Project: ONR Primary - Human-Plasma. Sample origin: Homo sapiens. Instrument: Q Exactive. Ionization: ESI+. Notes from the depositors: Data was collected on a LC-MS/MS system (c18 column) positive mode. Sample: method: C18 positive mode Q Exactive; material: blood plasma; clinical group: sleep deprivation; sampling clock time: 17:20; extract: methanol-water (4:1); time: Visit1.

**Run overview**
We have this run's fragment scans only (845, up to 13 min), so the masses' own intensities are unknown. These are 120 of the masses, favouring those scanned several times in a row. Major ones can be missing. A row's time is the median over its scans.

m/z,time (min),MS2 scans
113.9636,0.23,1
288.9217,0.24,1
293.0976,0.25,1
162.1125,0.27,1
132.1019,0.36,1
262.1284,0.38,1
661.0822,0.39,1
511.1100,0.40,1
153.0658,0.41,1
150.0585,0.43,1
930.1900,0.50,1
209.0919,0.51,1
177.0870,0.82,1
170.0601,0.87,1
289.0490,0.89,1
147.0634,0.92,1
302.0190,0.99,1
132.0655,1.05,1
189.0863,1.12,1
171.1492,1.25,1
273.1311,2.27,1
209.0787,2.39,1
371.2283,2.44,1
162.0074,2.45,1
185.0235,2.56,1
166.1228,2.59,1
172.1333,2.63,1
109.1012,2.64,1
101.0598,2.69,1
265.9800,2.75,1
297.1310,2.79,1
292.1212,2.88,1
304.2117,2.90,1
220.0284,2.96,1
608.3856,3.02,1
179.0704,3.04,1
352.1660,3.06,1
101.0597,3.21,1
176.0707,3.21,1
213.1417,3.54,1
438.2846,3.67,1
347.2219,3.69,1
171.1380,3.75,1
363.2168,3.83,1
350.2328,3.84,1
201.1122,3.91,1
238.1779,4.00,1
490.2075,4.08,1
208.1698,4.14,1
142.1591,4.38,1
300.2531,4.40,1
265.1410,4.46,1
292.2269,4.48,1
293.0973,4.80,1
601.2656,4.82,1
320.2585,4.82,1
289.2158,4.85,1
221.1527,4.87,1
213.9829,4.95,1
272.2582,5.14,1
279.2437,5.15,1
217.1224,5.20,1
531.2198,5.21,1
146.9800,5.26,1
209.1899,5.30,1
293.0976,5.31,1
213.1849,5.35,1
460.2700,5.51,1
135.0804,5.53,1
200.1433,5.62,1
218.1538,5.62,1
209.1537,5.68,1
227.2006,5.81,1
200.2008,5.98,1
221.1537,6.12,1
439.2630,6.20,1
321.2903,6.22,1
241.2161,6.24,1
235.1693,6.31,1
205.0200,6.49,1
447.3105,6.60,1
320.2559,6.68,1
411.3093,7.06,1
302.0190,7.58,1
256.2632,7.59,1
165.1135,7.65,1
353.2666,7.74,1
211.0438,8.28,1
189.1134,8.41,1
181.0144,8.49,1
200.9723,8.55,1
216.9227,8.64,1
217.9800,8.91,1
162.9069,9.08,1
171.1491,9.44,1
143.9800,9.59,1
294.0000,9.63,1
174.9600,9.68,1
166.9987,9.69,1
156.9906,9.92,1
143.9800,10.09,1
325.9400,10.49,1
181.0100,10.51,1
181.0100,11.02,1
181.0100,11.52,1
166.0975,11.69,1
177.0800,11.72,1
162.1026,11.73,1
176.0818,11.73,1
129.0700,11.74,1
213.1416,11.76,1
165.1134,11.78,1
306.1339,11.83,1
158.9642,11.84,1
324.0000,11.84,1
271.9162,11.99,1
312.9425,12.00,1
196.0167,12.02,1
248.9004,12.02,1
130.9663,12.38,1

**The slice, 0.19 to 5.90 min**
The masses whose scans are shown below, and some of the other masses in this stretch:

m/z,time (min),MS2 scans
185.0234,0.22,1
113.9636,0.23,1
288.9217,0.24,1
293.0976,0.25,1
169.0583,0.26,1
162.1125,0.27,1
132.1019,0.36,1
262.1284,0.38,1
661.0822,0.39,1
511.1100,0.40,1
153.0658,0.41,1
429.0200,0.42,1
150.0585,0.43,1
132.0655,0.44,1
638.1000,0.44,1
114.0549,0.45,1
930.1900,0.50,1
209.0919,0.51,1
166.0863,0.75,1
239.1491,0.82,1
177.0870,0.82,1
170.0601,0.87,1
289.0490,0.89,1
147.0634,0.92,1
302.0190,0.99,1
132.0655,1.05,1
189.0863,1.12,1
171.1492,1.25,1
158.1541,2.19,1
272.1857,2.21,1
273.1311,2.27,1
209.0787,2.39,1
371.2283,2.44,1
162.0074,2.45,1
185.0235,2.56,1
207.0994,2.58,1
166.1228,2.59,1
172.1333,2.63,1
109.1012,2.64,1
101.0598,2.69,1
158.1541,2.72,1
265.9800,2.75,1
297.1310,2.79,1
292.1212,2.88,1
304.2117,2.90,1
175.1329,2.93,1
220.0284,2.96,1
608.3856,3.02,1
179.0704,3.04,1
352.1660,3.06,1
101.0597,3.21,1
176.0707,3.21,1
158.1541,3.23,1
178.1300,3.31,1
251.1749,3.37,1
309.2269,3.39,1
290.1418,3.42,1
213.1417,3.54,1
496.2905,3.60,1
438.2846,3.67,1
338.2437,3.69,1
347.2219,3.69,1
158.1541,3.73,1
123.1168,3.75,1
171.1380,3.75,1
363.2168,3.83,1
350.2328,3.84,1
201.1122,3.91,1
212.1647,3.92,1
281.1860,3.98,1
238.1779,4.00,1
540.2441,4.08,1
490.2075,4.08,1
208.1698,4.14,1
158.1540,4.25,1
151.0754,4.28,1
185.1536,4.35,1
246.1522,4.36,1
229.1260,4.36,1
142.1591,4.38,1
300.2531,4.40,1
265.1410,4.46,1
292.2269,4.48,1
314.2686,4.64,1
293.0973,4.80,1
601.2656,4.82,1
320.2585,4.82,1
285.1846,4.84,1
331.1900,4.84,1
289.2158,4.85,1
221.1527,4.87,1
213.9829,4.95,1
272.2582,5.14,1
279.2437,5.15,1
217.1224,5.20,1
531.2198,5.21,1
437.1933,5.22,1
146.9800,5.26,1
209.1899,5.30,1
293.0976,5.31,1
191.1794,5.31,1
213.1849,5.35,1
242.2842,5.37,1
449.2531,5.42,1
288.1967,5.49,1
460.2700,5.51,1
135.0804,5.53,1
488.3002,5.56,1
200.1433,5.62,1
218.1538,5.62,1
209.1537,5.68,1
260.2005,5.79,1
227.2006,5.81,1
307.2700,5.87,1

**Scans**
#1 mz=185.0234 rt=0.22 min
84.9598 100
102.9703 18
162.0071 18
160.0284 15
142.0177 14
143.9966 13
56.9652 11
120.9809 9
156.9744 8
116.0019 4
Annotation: Likely calcium adduct ion: CaC5H9N2O3+. (p = 0.93)

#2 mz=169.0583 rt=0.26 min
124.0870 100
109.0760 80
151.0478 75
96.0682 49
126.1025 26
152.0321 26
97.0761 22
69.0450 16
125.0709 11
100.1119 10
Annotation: Ion formula C5H10N2NaO3+; adduct and structure open.

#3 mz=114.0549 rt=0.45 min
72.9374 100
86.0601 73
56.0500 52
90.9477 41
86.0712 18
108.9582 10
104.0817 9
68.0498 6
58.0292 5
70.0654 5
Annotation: Ion formula C5H8NO2+; adduct and structure open.

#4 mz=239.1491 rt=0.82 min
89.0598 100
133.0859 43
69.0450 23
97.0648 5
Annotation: Tentatively pentaethylene glycol, OCCOCCOCCOCCOCCO (C10H22O6, [M+H]+). (p = 0.67).
Structure candidates for C10H22O6 [M+H]+, most likely first:
  pentaethylene glycol, OCCOCCOCCOCCOCCO (0.67)
  something else (0.33)
Annotated peaks:
  89.0598 C4H9O2+ loss of C6H14O4
  97.0648 C6H9O+
  133.0859 C6H13O3+ loss of C4H10O3

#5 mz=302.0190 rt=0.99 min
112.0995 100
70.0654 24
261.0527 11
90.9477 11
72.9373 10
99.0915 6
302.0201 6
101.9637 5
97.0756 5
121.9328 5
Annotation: Small ions: 99.0915 C5H11N2+, 97.0756 C5H9N2+, 70.0654 C4H8N+.

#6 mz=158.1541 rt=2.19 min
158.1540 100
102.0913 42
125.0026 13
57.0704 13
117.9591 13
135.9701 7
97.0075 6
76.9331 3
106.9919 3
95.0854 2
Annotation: Best ion formula, uncertain: C9H20NO+. This spectrum alone may not be enough to confirm it. (p = 0.70).
Annotated peaks:
  57.0704 C4H9+ loss of C5H11NO
  95.0854 C7H11+
  102.0913 C5H12NO+ loss of C4H8
  158.1540 precursor

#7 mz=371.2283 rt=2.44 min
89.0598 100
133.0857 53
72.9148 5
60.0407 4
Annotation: Best ion formula, uncertain: C16H35O9+. This ion alone may not settle the call. (p = 0.87).
Annotated peaks:
  89.0598 C4H9O2+
  133.0857 C6H13O3+

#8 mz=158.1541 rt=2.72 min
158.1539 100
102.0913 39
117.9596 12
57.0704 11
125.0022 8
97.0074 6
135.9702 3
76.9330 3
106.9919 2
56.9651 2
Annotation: Ion C9H20NO+, likely [M+H]+ of C9H19NO; structure open. A better scan would help confirm this. (p = 0.87).
Annotated peaks:
  57.0704 C4H9+ loss of C5H11NO
  102.0913 C5H12NO+ loss of C4H8
  158.1539 precursor

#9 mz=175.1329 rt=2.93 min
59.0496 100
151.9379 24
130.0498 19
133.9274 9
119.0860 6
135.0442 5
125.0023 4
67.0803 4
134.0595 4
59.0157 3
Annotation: Ion C9H19O3+, likely [M+H]+ of C9H18O3; structure open. A better scan would help confirm this. (p = 0.93).
Structure candidates for C9H18O3 [M+H]+, most likely first:
  2,4,6-Triethyl-1,3,5-trioxane, CCC1OC(CC)OC(CC)O1 (0.44)
  something else (0.56)
Annotated peaks:
  59.0496 C3H7O+ loss of C6H12O2

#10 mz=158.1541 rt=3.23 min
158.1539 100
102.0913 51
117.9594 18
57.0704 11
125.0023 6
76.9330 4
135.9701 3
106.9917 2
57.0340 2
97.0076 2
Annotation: Ion C9H20NO+, likely [M+H]+ of C9H19NO; structure open. (p = 0.89).
Annotated peaks:
  57.0340 C3H5O+ loss of C6H15N
  57.0704 C4H9+ loss of C5H11NO
  102.0913 C5H12NO+ loss of C4H8
  158.1539 precursor

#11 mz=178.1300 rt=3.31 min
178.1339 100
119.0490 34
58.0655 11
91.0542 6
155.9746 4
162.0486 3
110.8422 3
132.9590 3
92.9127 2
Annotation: Small ions: 58.0655 C3H8N+.

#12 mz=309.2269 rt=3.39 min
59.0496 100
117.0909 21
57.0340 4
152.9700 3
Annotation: Ion C15H33O6+, likely [M+H]+ of C15H32O6; structure open. (p = 1.00). Class: Organooxygen compounds.
Structure candidates for C15H32O6 [M+H]+, most likely first:
  PPG (5), CC(O)COC(C)COC(C)COC(C)COC(C)CO (0.28)
  CC(O)COCC(C)OC(C)COCC(C)OC(C)CO (0.08)
  CC(O)COC(C)COCC(C)OCC(C)OCC(C)O (0.04)
  OCCCOCCCOCCCOCCCOCCCO (0.03)
  something else (0.57)
Annotated peaks:
  57.0340 C3H5O+
  59.0496 C3H7O+
  117.0909 C6H13O2+ loss of C9H20O4

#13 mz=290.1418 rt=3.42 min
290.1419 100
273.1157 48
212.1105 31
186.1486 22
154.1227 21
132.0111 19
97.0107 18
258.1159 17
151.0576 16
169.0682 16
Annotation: Ion C13H24NO4S+, likely [M+H]+ of C13H23NO4S; structure open. (p = 0.89). Class: Carboxylic acids and derivatives.
Structure candidates for C13H23NO4S [M+H]+, most likely first:
  COC(=O)CCCCCCCC1NC(C(=O)O)CS1 (in silico) (0.21)
  something else (0.79)
Annotated peaks:
  97.0107 C5H5S+ loss of C8H19NO4
  132.0111 C4H6NO2S+ loss of C9H18O2
  151.0576 C9H11S+
  154.1227 C9H16NO+ loss of C4H8O3S
  169.0682 C9H13OS+ loss of C4H11NO3
  186.1486 C10H20NO2+ loss of C3H4O2S
  212.1105 C11H18NOS+ loss of C2H6O3
  258.1159 C12H20NO3S+ loss of CH4O
  273.1157 C13H21O4S+ loss of NH3
  290.1419 precursor

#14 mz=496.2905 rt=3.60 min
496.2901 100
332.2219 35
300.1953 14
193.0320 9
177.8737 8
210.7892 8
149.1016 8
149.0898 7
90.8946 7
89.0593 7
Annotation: Best ion formula, uncertain: C26H42NO8+.

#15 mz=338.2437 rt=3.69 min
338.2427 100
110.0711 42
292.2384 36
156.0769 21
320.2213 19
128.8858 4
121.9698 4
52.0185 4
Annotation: Ion C18H32N3O3+, likely [M+H]+ of C18H31N3O3; structure open. (p = 0.96). Class: Carboxylic acids and derivatives.
Structure candidates for C18H31N3O3 [M+H]+, most likely first:
  2-(dodecanoylamino)-3-(1H-imidazol-5-yl)propanoic acid, CCCCCCCCCCCC(=O)NC(Cc1cnc[nH]1)C(=O)O (0.26)
  something else (0.74)
Annotated peaks:
  52.0185 C3H2N+
  110.0711 C5H8N3+
  156.0769 C6H10N3O2+ loss of C12H22O
  292.2384 C17H30N3O+ loss of CH2O2
  338.2427 precursor

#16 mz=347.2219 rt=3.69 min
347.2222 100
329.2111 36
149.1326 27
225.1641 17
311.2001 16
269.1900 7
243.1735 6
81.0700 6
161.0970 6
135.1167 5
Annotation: Ion formula C21H31O4+; adduct and structure open. (p = 1.00).
Annotated peaks:
  81.0700 C6H9+
  135.1167 C10H15+
  149.1326 C11H17+ loss of C10H14O4
  161.0970 C11H13O+ loss of C10H18O3
  225.1641 C17H21+ loss of C4H10O4
  243.1735 C17H23O+ loss of C4H8O3
  269.1900 C19H25O+ loss of C2H6O3
  311.2001 C21H27O2+ loss of 2 H2O
  329.2111 C21H29O3+ loss of H2O
  347.2222 precursor

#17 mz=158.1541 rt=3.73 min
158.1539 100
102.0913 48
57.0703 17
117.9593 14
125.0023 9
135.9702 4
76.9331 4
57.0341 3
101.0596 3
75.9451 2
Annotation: Ion C9H20NO+, likely [M+H]+ of C9H19NO; structure open. A better scan would help confirm this. (p = 0.87).
Annotated peaks:
  57.0341 C3H5O+ loss of C6H15N
  57.0703 C4H9+ loss of C5H11NO
  102.0913 C5H12NO+ loss of C4H8
  158.1539 precursor

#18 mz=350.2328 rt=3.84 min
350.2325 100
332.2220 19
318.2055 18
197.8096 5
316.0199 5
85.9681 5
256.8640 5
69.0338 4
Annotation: Ion formula C20H32NO4+; adduct and structure open. (p = 0.99).
Annotated peaks:
  69.0338 C4H5O+
  318.2055 C19H28NO3+ loss of CH4O
  332.2220 C20H30NO3+ loss of H2O
  350.2325 precursor

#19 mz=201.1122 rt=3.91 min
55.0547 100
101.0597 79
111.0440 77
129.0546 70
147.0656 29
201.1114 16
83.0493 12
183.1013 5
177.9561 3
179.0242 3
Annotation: Ion formula C10H17O4+; adduct and structure open. (p = 1.00).
Annotated peaks:
  55.0547 C4H7+ loss of C6H10O4
  83.0493 C5H7O+ loss of C5H10O3
  101.0597 C5H9O2+ loss of C5H8O2
  111.0440 C6H7O2+ loss of C4H10O2
  129.0546 C6H9O3+ loss of C4H8O
  147.0656 C6H11O4+ loss of C4H6
  183.1013 C10H15O3+ loss of H2O
  201.1114 precursor

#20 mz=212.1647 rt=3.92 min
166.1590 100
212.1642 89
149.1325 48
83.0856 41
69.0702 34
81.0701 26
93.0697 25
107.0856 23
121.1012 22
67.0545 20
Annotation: Ion formula C12H22NO2+; adduct and structure open. (p = 1.00).
Annotated peaks:
  67.0545 C5H7+ loss of C7H15NO2
  69.0702 C5H9+ loss of C7H13NO2
  81.0701 C6H9+ loss of C6H13NO2
  83.0856 C6H11+ loss of C6H11NO2
  93.0697 C7H9+ loss of C5H13NO2
  107.0856 C8H11+ loss of C4H11NO2
  121.1012 C9H13+ loss of C3H9NO2
  149.1325 C11H17+ loss of CH5NO2
  166.1590 C11H20N+ loss of CH2O2
  212.1642 precursor

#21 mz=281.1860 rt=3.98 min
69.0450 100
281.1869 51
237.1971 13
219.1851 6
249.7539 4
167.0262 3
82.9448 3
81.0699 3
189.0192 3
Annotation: Ion C15H25N2O3+, likely [M+H]+ of C15H24N2O3; structure open. (p = 0.79).
Annotated peaks:
  69.0450 C3H5N2+
  219.1851 C14H23N2+ loss of CH2O3
  237.1971 C14H25N2O+ loss of CO2
  281.1869 precursor

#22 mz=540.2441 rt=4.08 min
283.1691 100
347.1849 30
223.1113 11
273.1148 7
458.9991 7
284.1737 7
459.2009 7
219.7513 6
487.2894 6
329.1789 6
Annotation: Ion formula C26H38NO11+; adduct and structure open. (p = 0.98).
Annotated peaks:
  223.1113 C16H15O+
  283.1691 C19H23O2+
  347.1849 C20H27O5+ loss of C6H11NO6
  459.2009 C25H31O8+

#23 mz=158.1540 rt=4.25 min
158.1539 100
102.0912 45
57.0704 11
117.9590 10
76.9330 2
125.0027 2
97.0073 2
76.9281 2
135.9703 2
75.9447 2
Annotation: Ion C9H20NO+, likely [M+H]+ of C9H19NO; structure open. A better scan would help confirm this. (p = 0.87).
Annotated peaks:
  57.0704 C4H9+ loss of C5H11NO
  102.0912 C5H12NO+ loss of C4H8
  158.1539 precursor

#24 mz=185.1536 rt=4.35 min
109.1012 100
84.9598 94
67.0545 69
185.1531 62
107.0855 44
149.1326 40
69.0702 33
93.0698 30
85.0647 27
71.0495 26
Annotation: Ion formula C11H21O2+; adduct and structure open. (p = 1.00).
Structure candidates, most likely first:
  undecane-2,10-dione, CC(=O)CCCCCCCC(C)=O as [M+H]+ (0.11)
  4,6-dihydroxy-9-methyldecan-2-one, CC(=O)CC(O)CC(O)CCC(C)C as [M+H-H2O]+ (0.04)
  something else (0.85)
Annotated peaks:
  67.0545 C5H7+ loss of C6H14O2
  69.0702 C5H9+ loss of C6H12O2
  71.0495 C4H7O+ loss of C7H14O
  85.0647 C5H9O+ loss of C6H12O
  93.0698 C7H9+
  107.0855 C8H11+
  109.1012 C8H13+ loss of C3H8O2
  149.1326 C11H17+ loss of 2 H2O
  185.1531 precursor

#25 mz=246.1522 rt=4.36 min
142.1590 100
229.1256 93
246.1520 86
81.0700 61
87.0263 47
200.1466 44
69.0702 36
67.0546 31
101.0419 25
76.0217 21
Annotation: Likely 2-octyl-1,3-thiazolidine-4-carboxylic acid, CCCCCCCCC1NC(C(=O)O)CS1 (C12H23NO2S, [M+H]+). (p = 0.70). Class: Carboxylic acids and derivatives.
Structure candidates for C12H23NO2S [M+H]+, most likely first:
  2-octyl-1,3-thiazolidine-4-carboxylic acid, CCCCCCCCC1NC(C(=O)O)CS1 (0.70)
  something else (0.30)
Annotated peaks:
  67.0546 C5H7+ loss of C7H17NO2S
  69.0702 C5H9+ loss of C7H15NO2S
  76.0217 C2H6NS+ loss of C10H18O2
  81.0700 C6H9+ loss of C6H15NO2S
  87.0263 C4H7S+ loss of C8H17NO2
  101.0419 C5H9S+ loss of C7H15NO2
  142.1590 C9H20N+ loss of C3H4O2S
  200.1466 C11H22NS+ loss of CH2O2
  229.1256 C12H21O2S+ loss of NH3
  246.1520 precursor

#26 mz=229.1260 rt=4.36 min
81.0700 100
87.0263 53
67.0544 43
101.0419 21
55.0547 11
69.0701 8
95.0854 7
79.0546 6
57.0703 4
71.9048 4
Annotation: Elutes with scan 25, and together they fit one molecule, C12H23NO2S, as [M+H]+ there and [M+H-NH3]+ here. So this ion is probably C12H21O2S+.
Annotated peaks:
  55.0547 C4H7+ loss of C8H14O2S
  57.0703 C4H9+ loss of C8H12O2S
  67.0544 C5H7+ loss of C7H14O2S
  69.0701 C5H9+ loss of C7H12O2S
  79.0546 C6H7+ loss of C6H14O2S
  81.0700 C6H9+ loss of C6H12O2S
  87.0263 C4H7S+ loss of C8H14O2
  95.0854 C7H11+ loss of C5H10O2S
  101.0419 C5H9S+ loss of C7H12O2

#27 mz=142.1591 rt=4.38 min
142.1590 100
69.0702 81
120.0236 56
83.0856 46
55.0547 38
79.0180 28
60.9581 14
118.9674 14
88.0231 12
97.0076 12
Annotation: Ion formula C9H20N+; adduct and structure open. (p = 1.00).
Annotated peaks:
  55.0547 C4H7+ loss of C5H13N
  69.0702 C5H9+ loss of C4H11N
  83.0856 C6H11+ loss of C3H9N
  142.1590 precursor

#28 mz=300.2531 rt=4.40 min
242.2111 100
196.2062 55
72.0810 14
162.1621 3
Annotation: Ion C17H34NO3+, likely [M+H]+ of C17H33NO3; structure open. (p = 0.97). Class: Carboxylic acids and derivatives.
Annotated peaks:
  72.0810 C4H10N+
  196.2062 C13H26N+ loss of C4H8O3
  242.2111 C14H28NO2+ loss of C3H6O

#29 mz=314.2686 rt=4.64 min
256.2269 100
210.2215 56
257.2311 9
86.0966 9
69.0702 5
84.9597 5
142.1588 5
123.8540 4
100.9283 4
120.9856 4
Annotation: Best ion formula, uncertain: C18H36NO3+. (p = 0.74). Class: Carboxylic acids and derivatives.
Annotated peaks:
  69.0702 C5H9+
  86.0966 C5H12N+
  142.1588 C9H20N+ loss of C9H16O3
  210.2215 C14H28N+ loss of C4H8O3
  256.2269 C15H30NO2+ loss of C3H6O

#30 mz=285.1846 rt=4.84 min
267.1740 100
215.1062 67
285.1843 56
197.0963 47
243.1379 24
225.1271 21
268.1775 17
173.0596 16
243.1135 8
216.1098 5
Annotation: Ion formula C19H25O2+; adduct and structure open. Possibly formed in the source. (p = 0.99).
Annotated peaks:
  173.0596 C11H9O2+ loss of C8H16
  197.0963 C14H13O+ loss of C5H12O
  215.1062 C14H15O2+ loss of C5H10
  225.1271 C16H17O+ loss of C3H8O
  243.1379 C16H19O2+ loss of C3H6
  267.1740 C19H23O+ loss of H2O
  285.1843 precursor

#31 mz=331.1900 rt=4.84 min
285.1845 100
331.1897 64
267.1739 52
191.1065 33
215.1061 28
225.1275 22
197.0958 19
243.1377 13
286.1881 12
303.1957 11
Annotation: Tentative: carnosol (C20H26O4, [M+H]+), c1(O)c(C(C)C)cc2c(c1O)C13CCCC(C)(C)C1CC2OC3=O, or a close isomer. Belongs to Lipids and lipid-like molecules / Prenol lipids.
Annotated peaks:
  191.1065 C12H15O2+ loss of C8H12O2
  197.0958 C14H13O+ loss of C6H14O3
  215.1061 C14H15O2+ loss of C6H12O2
  225.1275 C16H17O+ loss of C4H10O3
  243.1377 C16H19O2+ loss of C4H8O2
  267.1739 C19H23O+ loss of CH2O2 + H2O
  285.1845 C19H25O2+ loss of CH2O2
  303.1957 C19H27O3+ loss of CO
  331.1897 precursor

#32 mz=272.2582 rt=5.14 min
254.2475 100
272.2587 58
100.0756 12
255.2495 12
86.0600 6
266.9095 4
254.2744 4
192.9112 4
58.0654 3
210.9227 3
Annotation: Ion C16H34NO2+, likely [M+H]+ of C16H33NO2; structure open. (p = 0.80).
Structure candidates for C16H33NO2 [M+H]+, most likely first:
  CCCCCCCCCCCCN1CCOC(O)C1 (in silico) (0.11)
  something else (0.89)
Annotated peaks:
  86.0600 C4H8NO+ loss of C12H26O
  100.0756 C5H10NO+ loss of C11H24O
  254.2475 C16H32NO+ loss of H2O
  272.2587 precursor

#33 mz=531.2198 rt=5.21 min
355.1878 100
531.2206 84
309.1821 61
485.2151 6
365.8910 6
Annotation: Ion formula C26H36NaO10+; adduct and structure open. (p = 0.97).
Annotated peaks:
  309.1821 C19H26NaO2+
  355.1878 C20H28NaO4+ loss of C6H8O6
  485.2151 C25H34NaO8+ loss of CH2O2
  531.2206 precursor

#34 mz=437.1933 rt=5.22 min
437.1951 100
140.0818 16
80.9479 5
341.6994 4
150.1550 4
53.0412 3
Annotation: Best ion formula, uncertain: C24H30NaO6+. A better scan would help confirm this.

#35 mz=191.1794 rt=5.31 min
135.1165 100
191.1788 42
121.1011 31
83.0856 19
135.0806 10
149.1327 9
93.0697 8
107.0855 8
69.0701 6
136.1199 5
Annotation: Ion formula C14H23+; adduct and structure open. (p = 1.00).
Annotated peaks:
  69.0701 C5H9+ loss of C9H14
  83.0856 C6H11+ loss of C8H12
  93.0697 C7H9+ loss of C7H14
  107.0855 C8H11+ loss of C6H12
  121.1011 C9H13+ loss of C5H10
  135.1165 C10H15+ loss of C4H8
  149.1327 C11H17+ loss of C3H6
  191.1788 precursor

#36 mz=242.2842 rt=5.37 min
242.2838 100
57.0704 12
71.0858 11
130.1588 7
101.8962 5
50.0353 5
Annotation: Ion formula C16H36N+; adduct and structure open. (p = 1.00). Class: Organonitrogen compounds.
Annotated peaks:
  57.0704 C4H9+ loss of C12H27N
  71.0858 C5H11+ loss of C11H25N
  130.1588 C8H20N+ loss of C8H16
  242.2838 precursor

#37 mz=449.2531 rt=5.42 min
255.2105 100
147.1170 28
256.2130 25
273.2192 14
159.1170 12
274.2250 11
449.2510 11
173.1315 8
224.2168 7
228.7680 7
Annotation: Small ions: 159.1170 C12H15+, 147.1170 C11H15+.

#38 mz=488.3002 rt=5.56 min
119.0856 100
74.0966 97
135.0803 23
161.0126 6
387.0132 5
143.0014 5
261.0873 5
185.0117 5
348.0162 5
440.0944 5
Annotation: Small ions: 135.0803 C9H11O+, 119.0856 C9H11+, 74.0966 C4H12N+.

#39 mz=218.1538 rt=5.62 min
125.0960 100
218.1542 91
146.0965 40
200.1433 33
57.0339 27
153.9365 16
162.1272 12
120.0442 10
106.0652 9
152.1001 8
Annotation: Ion C14H20NO+, likely [M+H]+ of C14H19NO; structure open. (p = 0.85).
Annotated peaks:
  57.0339 C3H5O+ loss of C11H15N
  106.0652 C7H8N+ loss of C7H12O
  120.0442 C7H6NO+ loss of C7H14
  125.0960 C8H13O+ loss of C6H7N
  146.0965 C10H12N+ loss of C4H8O
  162.1272 C11H16N+ loss of C3H4O
  200.1433 C14H18N+ loss of H2O
  218.1542 precursor

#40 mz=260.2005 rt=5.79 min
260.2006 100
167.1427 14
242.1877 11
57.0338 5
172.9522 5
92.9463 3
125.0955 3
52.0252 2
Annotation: Ion formula C17H26NO+; adduct and structure open. (p = 0.96).
Annotated peaks:
  57.0338 C3H5O+
  125.0955 C8H13O+ loss of C9H13N
  167.1427 C11H19O+ loss of C6H7N
  260.2006 precursor

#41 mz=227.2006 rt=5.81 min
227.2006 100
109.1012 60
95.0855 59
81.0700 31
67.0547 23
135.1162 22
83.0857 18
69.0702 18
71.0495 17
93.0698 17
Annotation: Ion C14H27O2+, likely [M+H]+ of C14H26O2; structure open. (p = 0.90).
Structure candidates for C14H26O2 [M+H]+, most likely first:
  oxacyclopentadecan-8-one, O=C1CCCCCCCOCCCCCC1 (0.06)
  14-hydroxytetradec-9-en-2-one, CC(=O)CCCCCCC=CCCCCO (0.05)
  tetradeca-5,9-diene-1,14-diol, OCCCCC=CCCC=CCCCCO (0.04)
  something else (0.85)
Annotated peaks:
  67.0547 C5H7+ loss of C9H20O2
  69.0702 C5H9+ loss of C9H18O2
  71.0495 C4H7O+ loss of C10H20O
  81.0700 C6H9+ loss of C8H18O2
  83.0857 C6H11+ loss of C8H16O2
  93.0698 C7H9+
  95.0855 C7H11+ loss of C7H16O2
  109.1012 C8H13+ loss of C6H14O2
  227.2006 precursor

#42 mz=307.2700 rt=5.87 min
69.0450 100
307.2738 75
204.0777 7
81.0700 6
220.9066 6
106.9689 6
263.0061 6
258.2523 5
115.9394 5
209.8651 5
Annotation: Candidate ion formulas, none certain: C14H35N4O3+ 0.10. Small ions: 81.0700 C6H9+, 69.0450 C3H5N2+.

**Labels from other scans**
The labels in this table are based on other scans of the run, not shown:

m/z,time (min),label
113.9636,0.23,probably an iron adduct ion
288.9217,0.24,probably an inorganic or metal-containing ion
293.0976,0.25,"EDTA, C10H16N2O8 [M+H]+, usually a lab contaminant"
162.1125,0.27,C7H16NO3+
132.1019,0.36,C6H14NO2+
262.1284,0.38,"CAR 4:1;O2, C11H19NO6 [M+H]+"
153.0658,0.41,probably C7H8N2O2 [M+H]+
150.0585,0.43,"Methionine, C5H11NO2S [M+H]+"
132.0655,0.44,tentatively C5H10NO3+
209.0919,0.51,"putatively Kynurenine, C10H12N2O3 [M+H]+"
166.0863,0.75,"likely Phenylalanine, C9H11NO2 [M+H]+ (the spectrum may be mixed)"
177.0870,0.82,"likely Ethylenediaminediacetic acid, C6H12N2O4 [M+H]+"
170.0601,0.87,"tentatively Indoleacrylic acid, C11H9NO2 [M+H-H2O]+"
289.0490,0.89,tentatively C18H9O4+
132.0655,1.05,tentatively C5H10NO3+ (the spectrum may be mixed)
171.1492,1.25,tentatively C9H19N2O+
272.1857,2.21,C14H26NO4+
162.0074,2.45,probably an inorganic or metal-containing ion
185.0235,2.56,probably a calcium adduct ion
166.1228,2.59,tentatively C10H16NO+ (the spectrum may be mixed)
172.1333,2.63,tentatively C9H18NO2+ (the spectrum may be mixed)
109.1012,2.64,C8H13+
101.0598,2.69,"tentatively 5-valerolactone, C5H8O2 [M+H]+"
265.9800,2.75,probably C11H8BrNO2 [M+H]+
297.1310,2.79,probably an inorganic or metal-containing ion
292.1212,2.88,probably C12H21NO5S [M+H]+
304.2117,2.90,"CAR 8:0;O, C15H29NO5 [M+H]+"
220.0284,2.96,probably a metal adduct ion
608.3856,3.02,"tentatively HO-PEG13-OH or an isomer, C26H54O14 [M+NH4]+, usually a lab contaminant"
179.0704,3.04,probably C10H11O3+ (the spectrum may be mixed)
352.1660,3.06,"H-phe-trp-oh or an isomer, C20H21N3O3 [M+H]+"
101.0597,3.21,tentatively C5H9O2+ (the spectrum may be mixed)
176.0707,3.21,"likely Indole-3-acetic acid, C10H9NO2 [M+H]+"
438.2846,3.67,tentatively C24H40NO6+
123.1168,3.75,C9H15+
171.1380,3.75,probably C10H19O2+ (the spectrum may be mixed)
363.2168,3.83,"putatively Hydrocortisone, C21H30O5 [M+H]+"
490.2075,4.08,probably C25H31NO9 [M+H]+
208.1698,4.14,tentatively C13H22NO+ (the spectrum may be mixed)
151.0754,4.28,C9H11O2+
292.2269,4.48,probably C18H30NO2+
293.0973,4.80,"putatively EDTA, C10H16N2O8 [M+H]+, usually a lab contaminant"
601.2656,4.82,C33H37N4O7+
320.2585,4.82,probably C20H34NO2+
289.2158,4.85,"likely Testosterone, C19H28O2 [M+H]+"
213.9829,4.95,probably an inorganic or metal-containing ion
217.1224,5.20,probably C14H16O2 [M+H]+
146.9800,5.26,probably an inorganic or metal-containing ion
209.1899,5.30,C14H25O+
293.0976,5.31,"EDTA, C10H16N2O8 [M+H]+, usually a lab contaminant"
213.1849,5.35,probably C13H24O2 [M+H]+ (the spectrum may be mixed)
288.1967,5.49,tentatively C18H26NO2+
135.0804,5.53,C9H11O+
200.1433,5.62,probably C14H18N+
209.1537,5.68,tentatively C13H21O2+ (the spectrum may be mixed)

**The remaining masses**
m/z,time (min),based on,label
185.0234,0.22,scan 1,probably a calcium adduct ion
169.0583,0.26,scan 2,probably C5H10N2NaO3+
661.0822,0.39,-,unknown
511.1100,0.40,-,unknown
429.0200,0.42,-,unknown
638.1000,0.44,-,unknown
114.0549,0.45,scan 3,probably C5H8NO2+
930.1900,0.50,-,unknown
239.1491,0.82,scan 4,"tentatively pentaethylene glycol, C10H22O6 [M+H]+, usually a lab contaminant"
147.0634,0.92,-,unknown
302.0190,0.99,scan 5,unknown
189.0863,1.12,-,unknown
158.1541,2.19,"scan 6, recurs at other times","tentatively C9H20NO+ (perhaps background, or a peak's tail)"
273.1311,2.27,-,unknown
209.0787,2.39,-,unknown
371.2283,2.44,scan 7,tentatively C16H35O9+
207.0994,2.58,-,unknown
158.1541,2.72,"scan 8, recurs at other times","probably C9H19NO [M+H]+ (perhaps background, or a peak's tail)"
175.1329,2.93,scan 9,probably C9H18O3 [M+H]+
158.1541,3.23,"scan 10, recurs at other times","probably C9H19NO [M+H]+ (perhaps background, or a peak's tail)"
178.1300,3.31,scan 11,unknown
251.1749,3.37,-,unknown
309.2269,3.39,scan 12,probably C15H32O6 [M+H]+
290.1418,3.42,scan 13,probably C13H23NO4S [M+H]+
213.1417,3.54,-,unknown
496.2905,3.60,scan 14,tentatively C26H42NO8+
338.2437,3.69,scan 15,probably C18H31N3O3 [M+H]+
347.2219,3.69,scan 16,C21H31O4+
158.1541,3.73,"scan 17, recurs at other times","probably C9H19NO [M+H]+ (perhaps background, or a peak's tail)"
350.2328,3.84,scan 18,C20H32NO4+
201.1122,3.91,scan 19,C10H17O4+
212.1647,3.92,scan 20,C12H22NO2+
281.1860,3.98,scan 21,probably C15H24N2O3 [M+H]+
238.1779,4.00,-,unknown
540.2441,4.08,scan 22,C26H38NO11+
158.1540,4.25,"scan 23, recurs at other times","probably C9H19NO [M+H]+ (perhaps background, or a peak's tail)"
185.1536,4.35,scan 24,C11H21O2+
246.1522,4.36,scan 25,"likely 2-octyl-1,3-thiazolidine-4-carboxylic acid, C12H23NO2S [M+H]+"
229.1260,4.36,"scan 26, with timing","probably [M+H-NH3]+ of the molecule that gives 246.1522 (likely 2-octyl-1,3-thiazolidine-4-carboxylic acid)"
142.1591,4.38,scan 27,C9H20N+
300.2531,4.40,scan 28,probably C17H33NO3 [M+H]+
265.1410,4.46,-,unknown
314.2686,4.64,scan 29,tentatively C18H36NO3+
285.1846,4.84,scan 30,C19H25O2+
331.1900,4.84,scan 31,"tentatively carnosol or an isomer, C20H26O4 [M+H]+"
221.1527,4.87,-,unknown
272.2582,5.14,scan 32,probably C16H33NO2 [M+H]+
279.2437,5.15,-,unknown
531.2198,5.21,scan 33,C26H36NaO10+
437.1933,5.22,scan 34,tentatively C24H30NaO6+
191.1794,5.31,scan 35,C14H23+
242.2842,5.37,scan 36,C16H36N+
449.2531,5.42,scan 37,unknown
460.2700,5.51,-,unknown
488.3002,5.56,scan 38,unknown
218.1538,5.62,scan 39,probably C14H19NO [M+H]+
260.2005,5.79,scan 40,C17H26NO+
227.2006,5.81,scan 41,probably C14H26O2 [M+H]+
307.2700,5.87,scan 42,unknown

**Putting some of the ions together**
- At 4.36 min, 2 masses probably come from one molecule, likely 2-octyl-1,3-thiazolidine-4-carboxylic acid (C12H23NO2S): 246.1522 [M+H]+ and 229.1260 [M+H-NH3]+.